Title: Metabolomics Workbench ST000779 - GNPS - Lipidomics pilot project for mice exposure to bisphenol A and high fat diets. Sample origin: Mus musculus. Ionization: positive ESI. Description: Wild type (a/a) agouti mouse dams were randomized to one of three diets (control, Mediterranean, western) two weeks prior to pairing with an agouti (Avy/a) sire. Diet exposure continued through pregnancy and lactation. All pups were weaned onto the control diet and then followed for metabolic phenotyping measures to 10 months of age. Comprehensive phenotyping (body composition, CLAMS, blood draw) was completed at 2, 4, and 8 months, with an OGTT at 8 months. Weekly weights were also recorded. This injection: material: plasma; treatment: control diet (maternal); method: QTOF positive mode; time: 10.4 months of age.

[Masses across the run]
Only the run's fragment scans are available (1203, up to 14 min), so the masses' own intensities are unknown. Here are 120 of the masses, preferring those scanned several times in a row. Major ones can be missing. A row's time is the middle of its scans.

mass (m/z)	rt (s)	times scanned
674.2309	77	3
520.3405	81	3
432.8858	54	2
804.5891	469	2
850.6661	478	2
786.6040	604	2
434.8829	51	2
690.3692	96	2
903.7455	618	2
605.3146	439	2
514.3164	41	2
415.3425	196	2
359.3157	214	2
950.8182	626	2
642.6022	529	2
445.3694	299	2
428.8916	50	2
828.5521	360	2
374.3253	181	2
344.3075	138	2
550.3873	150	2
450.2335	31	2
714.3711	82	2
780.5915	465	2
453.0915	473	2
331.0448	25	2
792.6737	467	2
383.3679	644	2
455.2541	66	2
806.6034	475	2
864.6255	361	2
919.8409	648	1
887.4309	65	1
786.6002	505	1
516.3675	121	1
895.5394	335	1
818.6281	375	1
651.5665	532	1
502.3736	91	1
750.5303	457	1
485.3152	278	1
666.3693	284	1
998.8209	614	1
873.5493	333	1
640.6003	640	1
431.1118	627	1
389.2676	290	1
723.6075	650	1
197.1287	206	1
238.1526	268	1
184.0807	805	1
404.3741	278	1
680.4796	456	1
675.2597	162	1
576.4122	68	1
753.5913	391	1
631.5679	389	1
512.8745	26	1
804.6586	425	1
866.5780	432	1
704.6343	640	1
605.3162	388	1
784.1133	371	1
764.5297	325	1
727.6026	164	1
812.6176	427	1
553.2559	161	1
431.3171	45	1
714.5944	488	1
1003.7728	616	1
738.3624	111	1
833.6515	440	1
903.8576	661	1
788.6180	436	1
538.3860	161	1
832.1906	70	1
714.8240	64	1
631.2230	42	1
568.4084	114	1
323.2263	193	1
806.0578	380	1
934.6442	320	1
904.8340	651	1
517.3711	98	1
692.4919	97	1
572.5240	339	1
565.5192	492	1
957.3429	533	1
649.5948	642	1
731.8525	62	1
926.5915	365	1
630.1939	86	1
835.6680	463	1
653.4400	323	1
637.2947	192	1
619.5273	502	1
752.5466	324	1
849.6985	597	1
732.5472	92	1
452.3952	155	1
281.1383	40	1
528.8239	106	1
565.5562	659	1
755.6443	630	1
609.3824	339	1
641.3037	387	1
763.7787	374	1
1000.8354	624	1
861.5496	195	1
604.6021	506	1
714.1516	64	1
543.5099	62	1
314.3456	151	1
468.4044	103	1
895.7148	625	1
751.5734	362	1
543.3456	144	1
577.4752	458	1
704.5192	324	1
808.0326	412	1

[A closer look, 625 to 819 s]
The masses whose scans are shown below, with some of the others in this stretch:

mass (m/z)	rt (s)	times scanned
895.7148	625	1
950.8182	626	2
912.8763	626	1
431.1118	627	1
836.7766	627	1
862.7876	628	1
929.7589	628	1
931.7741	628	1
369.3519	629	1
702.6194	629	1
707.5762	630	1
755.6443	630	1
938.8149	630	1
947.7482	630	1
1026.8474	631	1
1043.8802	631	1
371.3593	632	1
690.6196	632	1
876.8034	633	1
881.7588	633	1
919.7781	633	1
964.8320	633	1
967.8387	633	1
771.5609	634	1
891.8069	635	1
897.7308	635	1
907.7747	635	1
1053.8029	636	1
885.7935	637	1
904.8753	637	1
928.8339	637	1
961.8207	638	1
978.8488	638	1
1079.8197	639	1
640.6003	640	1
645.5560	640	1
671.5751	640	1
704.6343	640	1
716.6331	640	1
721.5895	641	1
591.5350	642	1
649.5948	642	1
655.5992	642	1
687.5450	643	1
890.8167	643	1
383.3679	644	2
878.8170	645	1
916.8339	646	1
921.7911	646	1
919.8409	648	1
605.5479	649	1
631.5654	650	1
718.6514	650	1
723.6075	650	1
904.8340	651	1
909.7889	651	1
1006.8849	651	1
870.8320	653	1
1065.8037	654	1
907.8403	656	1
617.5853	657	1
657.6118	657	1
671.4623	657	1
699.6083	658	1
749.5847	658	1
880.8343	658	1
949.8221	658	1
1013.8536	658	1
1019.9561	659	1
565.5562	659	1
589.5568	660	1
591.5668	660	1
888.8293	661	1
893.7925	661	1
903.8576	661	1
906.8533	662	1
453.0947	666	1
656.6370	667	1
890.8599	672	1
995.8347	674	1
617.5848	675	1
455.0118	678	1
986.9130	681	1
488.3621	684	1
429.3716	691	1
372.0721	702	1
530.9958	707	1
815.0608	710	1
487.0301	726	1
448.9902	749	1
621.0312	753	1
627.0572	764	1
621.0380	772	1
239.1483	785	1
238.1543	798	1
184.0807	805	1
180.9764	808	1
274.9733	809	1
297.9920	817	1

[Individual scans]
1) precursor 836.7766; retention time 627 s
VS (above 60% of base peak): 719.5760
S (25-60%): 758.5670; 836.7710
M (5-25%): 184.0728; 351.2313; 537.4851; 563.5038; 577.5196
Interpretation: The ion is C52H102NO6+. Much of the strong signal is not assigned to this ion.

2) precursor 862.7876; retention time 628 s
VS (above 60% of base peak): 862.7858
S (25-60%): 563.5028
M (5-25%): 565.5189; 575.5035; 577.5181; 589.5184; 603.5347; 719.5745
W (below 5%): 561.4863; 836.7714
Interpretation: triacylglycerol; TG 51:2; C54H100O6; [M+NH4]+.
Assigned peaks:
561.4863: C36H65O4+
563.5028: C36H67O4+
565.5189: C36H69O4+
575.5035: C37H67O4+
577.5181: C37H69O4+
589.5184: C38H69O4+
603.5347: C39H71O4+
836.7714: C52H102NO6+ (loss of C2H2)
862.7858: C54H104NO6+ (precursor)

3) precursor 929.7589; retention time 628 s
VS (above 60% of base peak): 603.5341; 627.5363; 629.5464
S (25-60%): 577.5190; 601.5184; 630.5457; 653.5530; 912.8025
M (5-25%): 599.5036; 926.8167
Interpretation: Ion formula probably C59H102NaO6+.
Assigned peaks:
629.5464: C39H74NaO4+

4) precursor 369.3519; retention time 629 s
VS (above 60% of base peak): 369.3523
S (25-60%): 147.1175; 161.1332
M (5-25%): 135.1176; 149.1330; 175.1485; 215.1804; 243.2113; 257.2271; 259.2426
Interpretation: The ion is C27H45+. May be an in-source fragment. Estimated probability 1.00.
Assigned peaks:
135.1176: C10H15+
147.1175: C11H15+
149.1330: C11H17+
161.1332: C12H17+
175.1485: C13H19+ (loss of C14H26)
215.1804: C16H23+ (loss of C11H22)
243.2113: C18H27+ (loss of C9H18)
257.2271: C19H29+ (loss of C8H16)
259.2426: C19H31+ (loss of C8H14)
369.3523: C27H45+ (precursor)

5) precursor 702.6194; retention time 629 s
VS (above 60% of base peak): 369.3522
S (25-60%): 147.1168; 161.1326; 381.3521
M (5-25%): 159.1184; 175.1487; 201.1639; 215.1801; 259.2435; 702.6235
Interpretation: Fragments are those of a cholesteryl ester. Mass fits CE 21:5, C48H76O2, as [M+NH4]+. The chain is known only by its carbons and double bonds.
Assigned peaks:
147.1168: C11H15+
161.1326: C12H17+
175.1487: C13H19+
201.1639: C15H21+
215.1801: C16H23+
259.2435: C19H31+
369.3522: C27H45+
381.3521: C28H45+
702.6235: C48H80NO2+ (precursor)

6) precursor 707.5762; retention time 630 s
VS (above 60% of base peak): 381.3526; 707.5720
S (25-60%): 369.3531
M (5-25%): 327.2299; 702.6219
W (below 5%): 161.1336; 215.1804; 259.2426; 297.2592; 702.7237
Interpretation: Comes out with scan 5, and the two masses fit one molecule, C48H76O2, as [M+NH4]+ there and [M+Na]+ here. A weak lead: CE 21:5, C48H76O2, [M+Na]+. Another ion of the same compound would help confirm this. Estimated probability 0.80.
Assigned peaks:
161.1336: C12H17+
215.1804: C16H23+
259.2426: C19H31+
297.2592: C22H33+
327.2299: C20H32NaO2+
369.3531: C27H45+
381.3526: C28H45+
707.5720: C48H76NaO2+ (precursor)

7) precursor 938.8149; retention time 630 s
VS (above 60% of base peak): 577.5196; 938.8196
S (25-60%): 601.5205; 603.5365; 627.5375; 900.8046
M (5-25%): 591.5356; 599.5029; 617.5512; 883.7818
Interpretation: Ion formula probably C60H108NO6+. Estimated probability 0.76. Likely class: Glycerolipids.
Assigned peaks:
577.5196: C37H69O4+
591.5356: C38H71O4+
599.5029: C39H67O4+
601.5205: C39H69O4+
603.5365: C39H71O4+
617.5512: C40H73O4+
627.5375: C41H71O4+
900.8046: C57H106NO6+ (loss of C3H2)
938.8196: C60H108NO6+ (precursor)

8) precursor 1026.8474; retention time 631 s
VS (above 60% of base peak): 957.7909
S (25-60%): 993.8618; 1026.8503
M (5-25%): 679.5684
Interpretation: Ion C67H112NO6+, likely [M+NH4]+ of C67H108O6; structure open. Estimated probability 0.81.
Assigned peaks:
679.5684: C45H75O4+
957.7909: C63H105O6+ (loss of C4H7N)
1026.8503: C67H112NO6+ (precursor)

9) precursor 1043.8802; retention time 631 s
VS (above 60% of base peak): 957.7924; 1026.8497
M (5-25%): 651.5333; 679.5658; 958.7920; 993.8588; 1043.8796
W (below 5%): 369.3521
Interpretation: Ion formula probably C67H115N2O6+. Another ion of the same compound would help confirm this. Estimated probability 0.63.
Assigned peaks:
957.7924: C63H105O6+ (loss of C4H10N2)
958.7920: C62H104NO6+ (loss of C5H11N)
993.8588: C63H113N2O6+ (loss of C4H2)
1026.8497: C67H112NO6+ (loss of NH3)
1043.8796: C67H115N2O6+ (precursor)

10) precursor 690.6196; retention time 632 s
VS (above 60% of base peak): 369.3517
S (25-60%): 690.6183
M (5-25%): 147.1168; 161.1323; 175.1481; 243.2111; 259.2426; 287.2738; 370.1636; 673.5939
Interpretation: Fragments are those of a cholesteryl ester. Mass fits CE 20:4, C47H76O2, as [M+NH4]+.
Assigned peaks:
147.1168: C11H15+
161.1323: C12H17+
175.1481: C13H19+
243.2111: C18H27+
259.2426: C19H31+
287.2738: C21H35+
369.3517: C27H45+
673.5939: C47H77O2+ (loss of NH3)
690.6183: C47H80NO2+ (precursor)

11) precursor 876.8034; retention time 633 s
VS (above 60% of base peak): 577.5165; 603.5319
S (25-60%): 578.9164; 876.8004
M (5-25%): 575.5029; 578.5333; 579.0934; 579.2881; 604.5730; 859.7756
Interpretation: Lipid: TG 52:2 (C55H102O6, [M+NH4]+).
Assigned peaks:
575.5029: C37H67O4+
859.7756: C55H103O6+ (loss of NH3)
876.8004: C55H106NO6+ (precursor)

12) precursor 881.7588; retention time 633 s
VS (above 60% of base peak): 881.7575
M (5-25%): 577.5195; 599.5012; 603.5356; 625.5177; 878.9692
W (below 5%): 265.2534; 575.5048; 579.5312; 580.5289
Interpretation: Elutes with scan 11, and the two masses fit one molecule, C55H102O6, as [M+NH4]+ there and [M+Na]+ here. So this ion is probably C55H102NaO6+.
Assigned peaks:
265.2534: C18H33O+
579.5312: C35H72NaO4+
599.5012: C37H68NaO4+
625.5177: C39H70NaO4+
881.7575: C55H102NaO6+ (precursor)

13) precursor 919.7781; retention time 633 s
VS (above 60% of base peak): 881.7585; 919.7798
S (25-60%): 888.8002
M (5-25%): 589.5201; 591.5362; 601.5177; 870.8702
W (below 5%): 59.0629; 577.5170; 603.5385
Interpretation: Ion formula probably C60H103O6+.
Assigned peaks:
589.5201: C38H69O4+
591.5362: C38H71O4+
601.5177: C39H69O4+
603.5385: C39H71O4+
881.7585: C57H101O6+ (loss of C3H2)
919.7798: C60H103O6+ (precursor)

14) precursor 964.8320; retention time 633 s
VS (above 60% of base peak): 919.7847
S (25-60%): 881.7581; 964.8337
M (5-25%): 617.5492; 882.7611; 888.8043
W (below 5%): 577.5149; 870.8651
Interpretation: The ion is C62H110NO6+.

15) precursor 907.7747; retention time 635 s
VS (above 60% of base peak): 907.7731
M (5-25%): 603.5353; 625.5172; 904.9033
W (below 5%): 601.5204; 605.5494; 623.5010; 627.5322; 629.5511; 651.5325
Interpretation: Ion C57H104NaO6+, likely [M+Na]+ of C57H104O6; structure open. Estimated probability 0.96.
Assigned peaks:
623.5010: C39H68NaO4+
627.5322: C39H72NaO4+
651.5325: C41H72NaO4+
907.7731: C57H104NaO6+ (precursor)

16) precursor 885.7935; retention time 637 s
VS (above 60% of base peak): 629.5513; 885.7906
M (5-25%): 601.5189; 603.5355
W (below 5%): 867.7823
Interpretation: Appears at about the same time as scan 15, and together they fit one molecule, C57H104O6, as [M+Na]+ there and [M+H]+ here. So this ion is probably C57H105O6+.
Assigned peaks:
601.5189: C39H69O4+
603.5355: C39H71O4+
629.5513: C41H73O4+
867.7823: C57H103O5+ (loss of H2O)
885.7906: C57H105O6+ (precursor)

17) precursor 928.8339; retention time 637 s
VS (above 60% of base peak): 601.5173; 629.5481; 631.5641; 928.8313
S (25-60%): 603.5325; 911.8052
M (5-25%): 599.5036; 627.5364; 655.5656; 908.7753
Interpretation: triacylglycerol; TG 56:4; C59H106O6; [M+NH4]+.
Assigned peaks:
599.5036: C39H67O4+
601.5173: C39H69O4+
627.5364: C41H71O4+
631.5641: C41H75O4+
655.5656: C43H75O4+
911.8052: C59H107O6+ (loss of NH3)
928.8313: C59H110NO6+ (precursor)

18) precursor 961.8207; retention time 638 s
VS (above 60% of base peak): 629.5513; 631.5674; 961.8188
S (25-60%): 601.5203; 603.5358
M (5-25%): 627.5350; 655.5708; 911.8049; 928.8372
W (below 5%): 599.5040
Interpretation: Ion C63H109O6+, likely [M+H]+ of C63H108O6; structure open. Estimated probability 0.73.
Assigned peaks:
599.5040: C39H67O4+
601.5203: C39H69O4+
603.5358: C39H71O4+
627.5350: C41H71O4+
629.5513: C41H73O4+
631.5674: C41H75O4+
655.5708: C43H75O4+
911.8049: C59H107O6+ (loss of C4H2)
961.8188: C63H109O6+ (precursor)

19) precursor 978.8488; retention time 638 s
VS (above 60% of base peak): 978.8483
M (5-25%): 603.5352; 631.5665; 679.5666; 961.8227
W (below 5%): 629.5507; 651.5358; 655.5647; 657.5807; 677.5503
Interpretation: Comes out with scan 18, and together they fit one molecule, C63H108O6, as [M+H]+ there and [M+NH4]+ here. [M+NH4]+ of TG 60:7, C63H108O6 (rule-based lipid annotation).
Assigned peaks:
603.5352: C39H71O4+
629.5507: C41H73O4+
631.5665: C41H75O4+
651.5358: C43H71O4+
655.5647: C43H75O4+
657.5807: C43H77O4+
677.5503: C45H73O4+
679.5666: C45H75O4+
961.8227: C63H109O6+ (loss of NH3)
978.8483: C63H112NO6+ (precursor)

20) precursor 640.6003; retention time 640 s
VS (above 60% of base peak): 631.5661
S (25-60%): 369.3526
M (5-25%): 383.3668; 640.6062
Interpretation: Level 3: CE 16:1 | C43H74O2 | [M+NH4]+. The chain is known only by its carbons and double bonds.
Assigned peaks:
369.3526: C27H45+
383.3668: C28H47+
640.6062: C43H78NO2+ (precursor)

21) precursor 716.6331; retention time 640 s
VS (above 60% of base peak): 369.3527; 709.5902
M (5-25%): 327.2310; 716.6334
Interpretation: Fragments are those of a cholesteryl ester. Mass fits CE 22:5, C49H78O2, as [M+NH4]+.
Assigned peaks:
327.2310: C22H31O2+
369.3527: C27H45+
716.6334: C49H82NO2+ (precursor)

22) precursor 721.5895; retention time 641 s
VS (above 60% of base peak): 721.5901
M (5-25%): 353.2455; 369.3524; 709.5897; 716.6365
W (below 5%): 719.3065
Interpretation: Appears at about the same time as scan 21, and together they fit one molecule, C49H78O2, as [M+NH4]+ there and [M+Na]+ here. A weak lead: CE 22:5, C49H78O2, [M+Na]+. Estimated probability 0.65.
Assigned peaks:
353.2455: C22H34NaO2+
369.3524: C27H45+
721.5901: C49H78NaO2+ (precursor)

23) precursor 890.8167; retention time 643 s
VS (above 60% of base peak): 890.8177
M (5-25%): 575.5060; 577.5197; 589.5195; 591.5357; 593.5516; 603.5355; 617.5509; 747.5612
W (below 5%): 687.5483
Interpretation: [M+NH4]+ of TG 53:2, C56H104O6 (rule-based lipid annotation). Only the total of carbons and double bonds is known.
Assigned peaks:
575.5060: C37H67O4+
577.5197: C37H69O4+
589.5195: C38H69O4+
591.5357: C38H71O4+
593.5516: C38H73O4+
603.5355: C39H71O4+
617.5509: C40H73O4+
890.8177: C56H108NO6+ (precursor)

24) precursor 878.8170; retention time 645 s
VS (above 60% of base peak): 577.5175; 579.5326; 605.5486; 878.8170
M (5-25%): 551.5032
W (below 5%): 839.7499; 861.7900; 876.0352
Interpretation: Lipid: TG 52:1 (C55H104O6, [M+NH4]+).
Assigned peaks:
551.5032: C35H67O4+
577.5175: C37H69O4+
605.5486: C39H73O4+
878.8170: C55H108NO6+ (precursor)

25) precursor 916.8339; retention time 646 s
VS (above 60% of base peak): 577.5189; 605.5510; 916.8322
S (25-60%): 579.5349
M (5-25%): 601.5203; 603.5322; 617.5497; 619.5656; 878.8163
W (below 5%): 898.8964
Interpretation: [M+NH4]+ of TG 55:3, C58H106O6 (rule-based lipid annotation).
Assigned peaks:
577.5189: C37H69O4+
579.5349: C37H71O4+
601.5203: C39H69O4+
605.5510: C39H73O4+
617.5497: C40H73O4+
619.5656: C40H75O4+
878.8163: C55H108NO6+ (loss of C3H2)
916.8322: C58H110NO6+ (precursor)

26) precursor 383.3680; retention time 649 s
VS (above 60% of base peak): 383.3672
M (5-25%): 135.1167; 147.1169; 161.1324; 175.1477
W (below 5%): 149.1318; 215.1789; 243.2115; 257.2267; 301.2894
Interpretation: The ion is C28H47+. Estimated probability 1.00. Likely class: Steroids and steroid derivatives.
Assigned peaks:
135.1167: C10H15+
147.1169: C11H15+
161.1324: C12H17+
175.1477: C13H19+
215.1789: C16H23+ (loss of C12H24)
243.2115: C18H27+ (loss of C10H20)
257.2267: C19H29+ (loss of C9H18)
301.2894: C22H37+ (loss of C6H10)
383.3672: C28H47+ (precursor)

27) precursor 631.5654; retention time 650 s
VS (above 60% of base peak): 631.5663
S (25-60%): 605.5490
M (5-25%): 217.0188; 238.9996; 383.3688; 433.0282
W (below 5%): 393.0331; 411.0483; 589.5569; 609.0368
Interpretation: Formula candidates: C41H75O4+, score 0.09.

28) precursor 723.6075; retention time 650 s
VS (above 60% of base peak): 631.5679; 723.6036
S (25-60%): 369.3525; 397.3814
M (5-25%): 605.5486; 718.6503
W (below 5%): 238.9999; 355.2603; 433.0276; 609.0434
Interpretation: Ion formula probably C49H80NaO2+. Another ion of the same compound would help confirm this.

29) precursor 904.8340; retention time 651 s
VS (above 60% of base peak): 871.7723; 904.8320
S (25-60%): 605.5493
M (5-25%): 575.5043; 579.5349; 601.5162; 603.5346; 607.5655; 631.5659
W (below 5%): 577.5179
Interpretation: triacylglycerol; TG 54:2; C57H106O6; [M+NH4]+. Only the total of carbons and double bonds is known.
Assigned peaks:
575.5043: C37H67O4+
577.5179: C37H69O4+
579.5349: C37H71O4+
603.5346: C39H71O4+
605.5493: C39H73O4+
607.5655: C39H75O4+
631.5659: C41H75O4+
904.8320: C57H110NO6+ (precursor)

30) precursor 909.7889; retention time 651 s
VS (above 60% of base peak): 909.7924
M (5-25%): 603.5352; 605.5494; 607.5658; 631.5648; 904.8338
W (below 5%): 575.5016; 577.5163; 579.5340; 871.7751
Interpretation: Appears at about the same time as scan 29, and together they fit one molecule, C57H106O6, as [M+NH4]+ there and [M+Na]+ here. The ion is then C57H106NaO6+.
Assigned peaks:
577.5163: C35H70NaO4+
909.7924: C57H106NaO6+ (precursor)

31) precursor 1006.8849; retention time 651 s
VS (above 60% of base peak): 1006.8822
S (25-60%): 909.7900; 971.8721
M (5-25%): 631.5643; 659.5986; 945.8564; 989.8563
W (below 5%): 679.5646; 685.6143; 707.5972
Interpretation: Ion formula probably C65H116NO6+. Estimated probability 0.61. Likely class: Glycerolipids.
Assigned peaks:
631.5643: C41H75O4+
659.5986: C43H79O4+
679.5646: C45H75O4+
685.6143: C45H81O4+
707.5972: C47H79O4+
909.7900: C59H105O6+ (loss of C6H11N)
945.8564: C63H111NO4+•
971.8721: C65H113NO4+•
989.8563: C65H113O6+ (loss of NH3)
1006.8822: C65H116NO6+ (precursor)

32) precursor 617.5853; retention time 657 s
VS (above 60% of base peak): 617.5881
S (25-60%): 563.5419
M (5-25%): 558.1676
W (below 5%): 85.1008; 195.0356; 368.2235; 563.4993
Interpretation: Formula candidates: C41H77O3+, score 0.23.

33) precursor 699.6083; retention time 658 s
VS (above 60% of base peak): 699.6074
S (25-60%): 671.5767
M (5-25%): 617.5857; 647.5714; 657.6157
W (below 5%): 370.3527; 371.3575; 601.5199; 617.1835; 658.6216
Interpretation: Ion formula probably C47H80NaO2+. Another ion of the same compound would help confirm this.

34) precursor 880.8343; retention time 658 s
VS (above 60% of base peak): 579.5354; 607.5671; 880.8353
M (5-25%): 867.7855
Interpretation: Lipid: TG 52:0 (C55H106O6, [M+NH4]+). Sum composition; the individual chains are not resolved.
Assigned peaks:
579.5354: C37H71O4+
607.5671: C39H75O4+
880.8353: C55H110NO6+ (precursor)

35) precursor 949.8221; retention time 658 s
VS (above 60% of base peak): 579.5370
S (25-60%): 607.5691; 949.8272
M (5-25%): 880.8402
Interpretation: Ion formula probably C60H110NaO6+.
Assigned peaks:
607.5691: C39H75O4+
949.8272: C60H110NaO6+ (precursor)

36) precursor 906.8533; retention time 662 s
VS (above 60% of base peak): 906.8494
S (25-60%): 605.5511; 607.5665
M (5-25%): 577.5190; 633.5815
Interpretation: [M+NH4]+ of TG 54:1, C57H108O6 (rule-based lipid annotation).
Assigned peaks:
577.5190: C37H69O4+
605.5511: C39H73O4+
607.5665: C39H75O4+
633.5815: C41H77O4+
906.8494: C57H112NO6+ (precursor)

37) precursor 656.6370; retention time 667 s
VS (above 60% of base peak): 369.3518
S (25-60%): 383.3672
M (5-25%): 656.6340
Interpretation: cholesteryl ester; CE 17:0; C44H78O2; [M+NH4]+.
Assigned peaks:
369.3518: C27H45+
383.3672: C28H47+
656.6340: C44H82NO2+ (precursor)

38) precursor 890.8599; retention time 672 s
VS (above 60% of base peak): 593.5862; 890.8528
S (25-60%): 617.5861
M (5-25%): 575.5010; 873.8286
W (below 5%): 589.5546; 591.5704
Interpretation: Ion formula probably C57H112NO5+.
Assigned peaks:
589.5546: C39H73O3+
591.5704: C39H75O3+
593.5862: C39H77O3+
617.5861: C41H77O3+
873.8286: C57H109O5+ (loss of NH3)
890.8528: C57H112NO5+ (precursor)

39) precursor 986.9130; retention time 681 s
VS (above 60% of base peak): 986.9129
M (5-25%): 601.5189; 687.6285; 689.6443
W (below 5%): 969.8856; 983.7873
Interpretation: triacylglycerol; TG 60:3; C63H116O6; [M+NH4]+.
Assigned peaks:
601.5189: C39H69O4+
687.6285: C45H83O4+
689.6443: C45H85O4+
969.8856: C63H117O6+ (loss of NH3)
986.9129: C63H120NO6+ (precursor)

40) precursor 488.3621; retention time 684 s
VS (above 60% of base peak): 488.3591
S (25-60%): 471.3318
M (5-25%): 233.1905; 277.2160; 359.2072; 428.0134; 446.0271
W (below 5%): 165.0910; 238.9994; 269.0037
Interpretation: Likely CC(C)(C)CC(C)(C)c1ccc(OCCOCCOCCOCCOCCOCCO)cc1 (C26H46O7, [M+NH4]+). Estimated probability 0.74. Likely class: Benzene and substituted derivatives.
Assigned peaks:
165.0910: C10H13O2+
233.1905: C16H25O+ from *CCOc1ccc(C(C)(C)CC(C)(C)C)cc1
359.2072: C18H31O7+ from *c1ccc(OCCOCCOCCOCCOCCOCCO)cc1
471.3318: C26H47O7+ (loss of NH3)
488.3591: C26H50NO7+ (precursor)
Chance of each structure for C26H46O7 [M+NH4]+:
CC(C)(C)CC(C)(C)c1ccc(OCCOCCOCCOCCOCCOCCO)cc1: 74%
other: 26%

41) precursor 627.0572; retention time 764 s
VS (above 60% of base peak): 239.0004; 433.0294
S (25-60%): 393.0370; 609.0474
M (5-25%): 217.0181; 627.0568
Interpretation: Precursor loses H2O to 609.0474. Formula candidates: C19H25NaO20P+, score 0.18.

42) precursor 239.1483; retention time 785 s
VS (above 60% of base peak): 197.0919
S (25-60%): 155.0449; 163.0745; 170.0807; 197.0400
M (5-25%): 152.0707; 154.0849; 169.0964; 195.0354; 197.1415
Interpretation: No annotation.

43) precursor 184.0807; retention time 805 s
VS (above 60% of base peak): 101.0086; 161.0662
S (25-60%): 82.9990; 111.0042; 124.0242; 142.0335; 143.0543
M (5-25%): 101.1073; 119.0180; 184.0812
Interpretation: Precursor loses C3H6 to 142.0335.

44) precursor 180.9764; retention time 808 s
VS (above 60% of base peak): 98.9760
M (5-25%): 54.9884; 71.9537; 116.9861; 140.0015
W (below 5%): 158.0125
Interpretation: Likely inorganic or metal-containing ion. Estimated probability 0.80.

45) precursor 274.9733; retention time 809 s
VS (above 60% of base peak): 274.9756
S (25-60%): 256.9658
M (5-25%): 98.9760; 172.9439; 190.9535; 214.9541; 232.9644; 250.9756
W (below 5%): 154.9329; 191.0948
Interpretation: Likely inorganic or metal-containing ion. Estimated probability 0.80.

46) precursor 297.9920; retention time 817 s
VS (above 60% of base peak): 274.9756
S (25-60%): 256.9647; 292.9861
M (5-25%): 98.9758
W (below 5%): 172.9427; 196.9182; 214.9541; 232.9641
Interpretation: Likely inorganic or metal-containing ion. Estimated probability 0.80.

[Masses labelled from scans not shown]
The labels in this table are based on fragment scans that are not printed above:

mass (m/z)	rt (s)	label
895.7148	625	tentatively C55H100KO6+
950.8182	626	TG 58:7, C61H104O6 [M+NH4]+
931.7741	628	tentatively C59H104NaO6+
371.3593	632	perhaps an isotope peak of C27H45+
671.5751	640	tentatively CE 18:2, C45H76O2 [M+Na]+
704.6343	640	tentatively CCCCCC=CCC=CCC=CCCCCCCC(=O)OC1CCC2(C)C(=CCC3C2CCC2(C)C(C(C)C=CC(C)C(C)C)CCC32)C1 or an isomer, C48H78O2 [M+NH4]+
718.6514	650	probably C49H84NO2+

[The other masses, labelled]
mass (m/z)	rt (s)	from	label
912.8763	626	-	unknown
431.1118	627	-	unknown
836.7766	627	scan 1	probably C52H102NO6+ (the spectrum may be mixed)
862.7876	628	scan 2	TG 51:2, C54H100O6 [M+NH4]+
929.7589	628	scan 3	tentatively C59H102NaO6+
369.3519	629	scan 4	C27H45+
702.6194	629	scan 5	CE 21:5, C48H76O2 [M+NH4]+
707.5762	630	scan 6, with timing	probably [M+Na]+ of the molecule that gives 702.6194 (CE 21:5)
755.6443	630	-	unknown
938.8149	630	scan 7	tentatively C60H108NO6+
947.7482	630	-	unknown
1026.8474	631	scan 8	probably C67H108O6 [M+NH4]+
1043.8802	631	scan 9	tentatively C67H115N2O6+
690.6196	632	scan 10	CE 20:4, C47H76O2 [M+NH4]+
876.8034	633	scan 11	TG 52:2, C55H102O6 [M+NH4]+
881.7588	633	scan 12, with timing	probably [M+Na]+ of the molecule that gives 876.8034 (TG 52:2)
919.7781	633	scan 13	tentatively C60H103O6+
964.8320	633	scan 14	probably C62H110NO6+
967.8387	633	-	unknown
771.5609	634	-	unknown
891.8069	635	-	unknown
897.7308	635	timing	probably [M+K]+ of the molecule that gives 876.8034 (TG 52:2)
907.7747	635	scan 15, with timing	probably [M+Na]+ of the molecule that gives 885.7935 (C57H104O6)
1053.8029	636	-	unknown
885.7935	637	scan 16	probably C57H104O6 [M+H]+
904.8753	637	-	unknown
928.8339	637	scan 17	TG 56:4, C59H106O6 [M+NH4]+
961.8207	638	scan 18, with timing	probably [M+H]+ of the molecule that gives 978.8488 (TG 60:7)
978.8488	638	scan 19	TG 60:7, C63H108O6 [M+NH4]+
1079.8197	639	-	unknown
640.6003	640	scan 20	CE 16:1, C43H74O2 [M+NH4]+
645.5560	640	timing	probably [M+Na]+ of the molecule that gives 640.6003 (CE 16:1)
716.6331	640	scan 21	CE 22:5, C49H78O2 [M+NH4]+
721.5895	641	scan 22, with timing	probably [M+Na]+ of the molecule that gives 716.6331 (CE 22:5)
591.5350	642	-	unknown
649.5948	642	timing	probably [M+H]+ of the molecule that gives 671.5751 (tentatively CE 18:2)
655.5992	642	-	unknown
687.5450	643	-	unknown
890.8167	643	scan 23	TG 53:2, C56H104O6 [M+NH4]+
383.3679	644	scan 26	C28H47+
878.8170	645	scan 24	TG 52:1, C55H104O6 [M+NH4]+
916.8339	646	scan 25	TG 55:3, C58H106O6 [M+NH4]+
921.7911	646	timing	probably [M+Na]+ of the molecule that gives 916.8339 (TG 55:3)
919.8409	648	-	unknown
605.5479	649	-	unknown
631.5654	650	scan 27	unknown
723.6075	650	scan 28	tentatively C49H80NaO2+
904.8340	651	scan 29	TG 54:2, C57H106O6 [M+NH4]+
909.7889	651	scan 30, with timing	probably [M+Na]+ of the molecule that gives 904.8340 (TG 54:2)
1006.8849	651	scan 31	tentatively C65H116NO6+
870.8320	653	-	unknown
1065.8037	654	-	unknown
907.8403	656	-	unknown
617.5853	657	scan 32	unknown
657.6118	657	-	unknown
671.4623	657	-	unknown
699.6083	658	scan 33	tentatively C47H80NaO2+
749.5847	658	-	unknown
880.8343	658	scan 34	TG 52:0, C55H106O6 [M+NH4]+
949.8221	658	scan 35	tentatively C60H110NaO6+
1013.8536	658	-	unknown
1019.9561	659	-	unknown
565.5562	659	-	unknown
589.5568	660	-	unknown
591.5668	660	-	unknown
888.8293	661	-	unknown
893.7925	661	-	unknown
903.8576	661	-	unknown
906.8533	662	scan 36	TG 54:1, C57H108O6 [M+NH4]+
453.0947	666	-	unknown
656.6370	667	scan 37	CE 17:0, C44H78O2 [M+NH4]+
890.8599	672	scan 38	tentatively C57H112NO5+
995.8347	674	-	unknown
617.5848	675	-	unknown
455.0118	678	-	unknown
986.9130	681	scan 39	TG 60:3, C63H116O6 [M+NH4]+
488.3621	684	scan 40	likely CC(C)(C)CC(C)(C)c1ccc(OCCOCCOCCOCCOCCOCCO)cc1, C26H46O7 [M+NH4]+, usually a lab contaminant
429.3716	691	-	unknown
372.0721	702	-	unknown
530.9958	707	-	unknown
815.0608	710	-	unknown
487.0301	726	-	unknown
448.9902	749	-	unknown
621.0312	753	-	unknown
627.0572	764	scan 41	unknown
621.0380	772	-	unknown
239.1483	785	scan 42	unknown
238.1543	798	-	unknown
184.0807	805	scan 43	unknown
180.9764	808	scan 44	probably an inorganic or metal-containing ion
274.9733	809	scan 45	probably an inorganic or metal-containing ion
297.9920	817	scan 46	probably an inorganic or metal-containing ion

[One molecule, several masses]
- At 629 s, 2 masses probably come from one molecule, CE 21:5 (C48H76O2): 702.6194 [M+NH4]+ and 707.5762 [M+Na]+.
- At 633 s, 3 masses probably come from one molecule, TG 52:2 (C55H102O6): 876.8034 [M+NH4]+, 881.7588 [M+Na]+ and 897.7308 [M+K]+.
- At 637 s, 2 masses probably come from one molecule, C57H104O6: 885.7935 [M+H]+ and 907.7747 [M+Na]+.
- At 638 s, 2 masses probably come from one molecule, TG 60:7 (C63H108O6): 978.8488 [M+NH4]+ and 961.8207 [M+H]+.
- At 640 s, 2 masses probably come from one molecule, CE 16:1 (C43H74O2): 640.6003 [M+NH4]+ and 645.5560 [M+Na]+.
- At 640 s, 2 masses probably come from one molecule, tentatively CE 18:2 (C45H76O2): 671.5751 [M+Na]+ and 649.5948 [M+H]+.
- At 640 s, 2 masses probably come from one molecule, CE 22:5 (C49H78O2): 716.6331 [M+NH4]+ and 721.5895 [M+Na]+.
- At 646 s, 2 masses probably come from one molecule, TG 55:3 (C58H106O6): 916.8339 [M+NH4]+ and 921.7911 [M+Na]+.
- At 651 s, 2 masses probably come from one molecule, TG 54:2 (C57H106O6): 904.8340 [M+NH4]+ and 909.7889 [M+Na]+.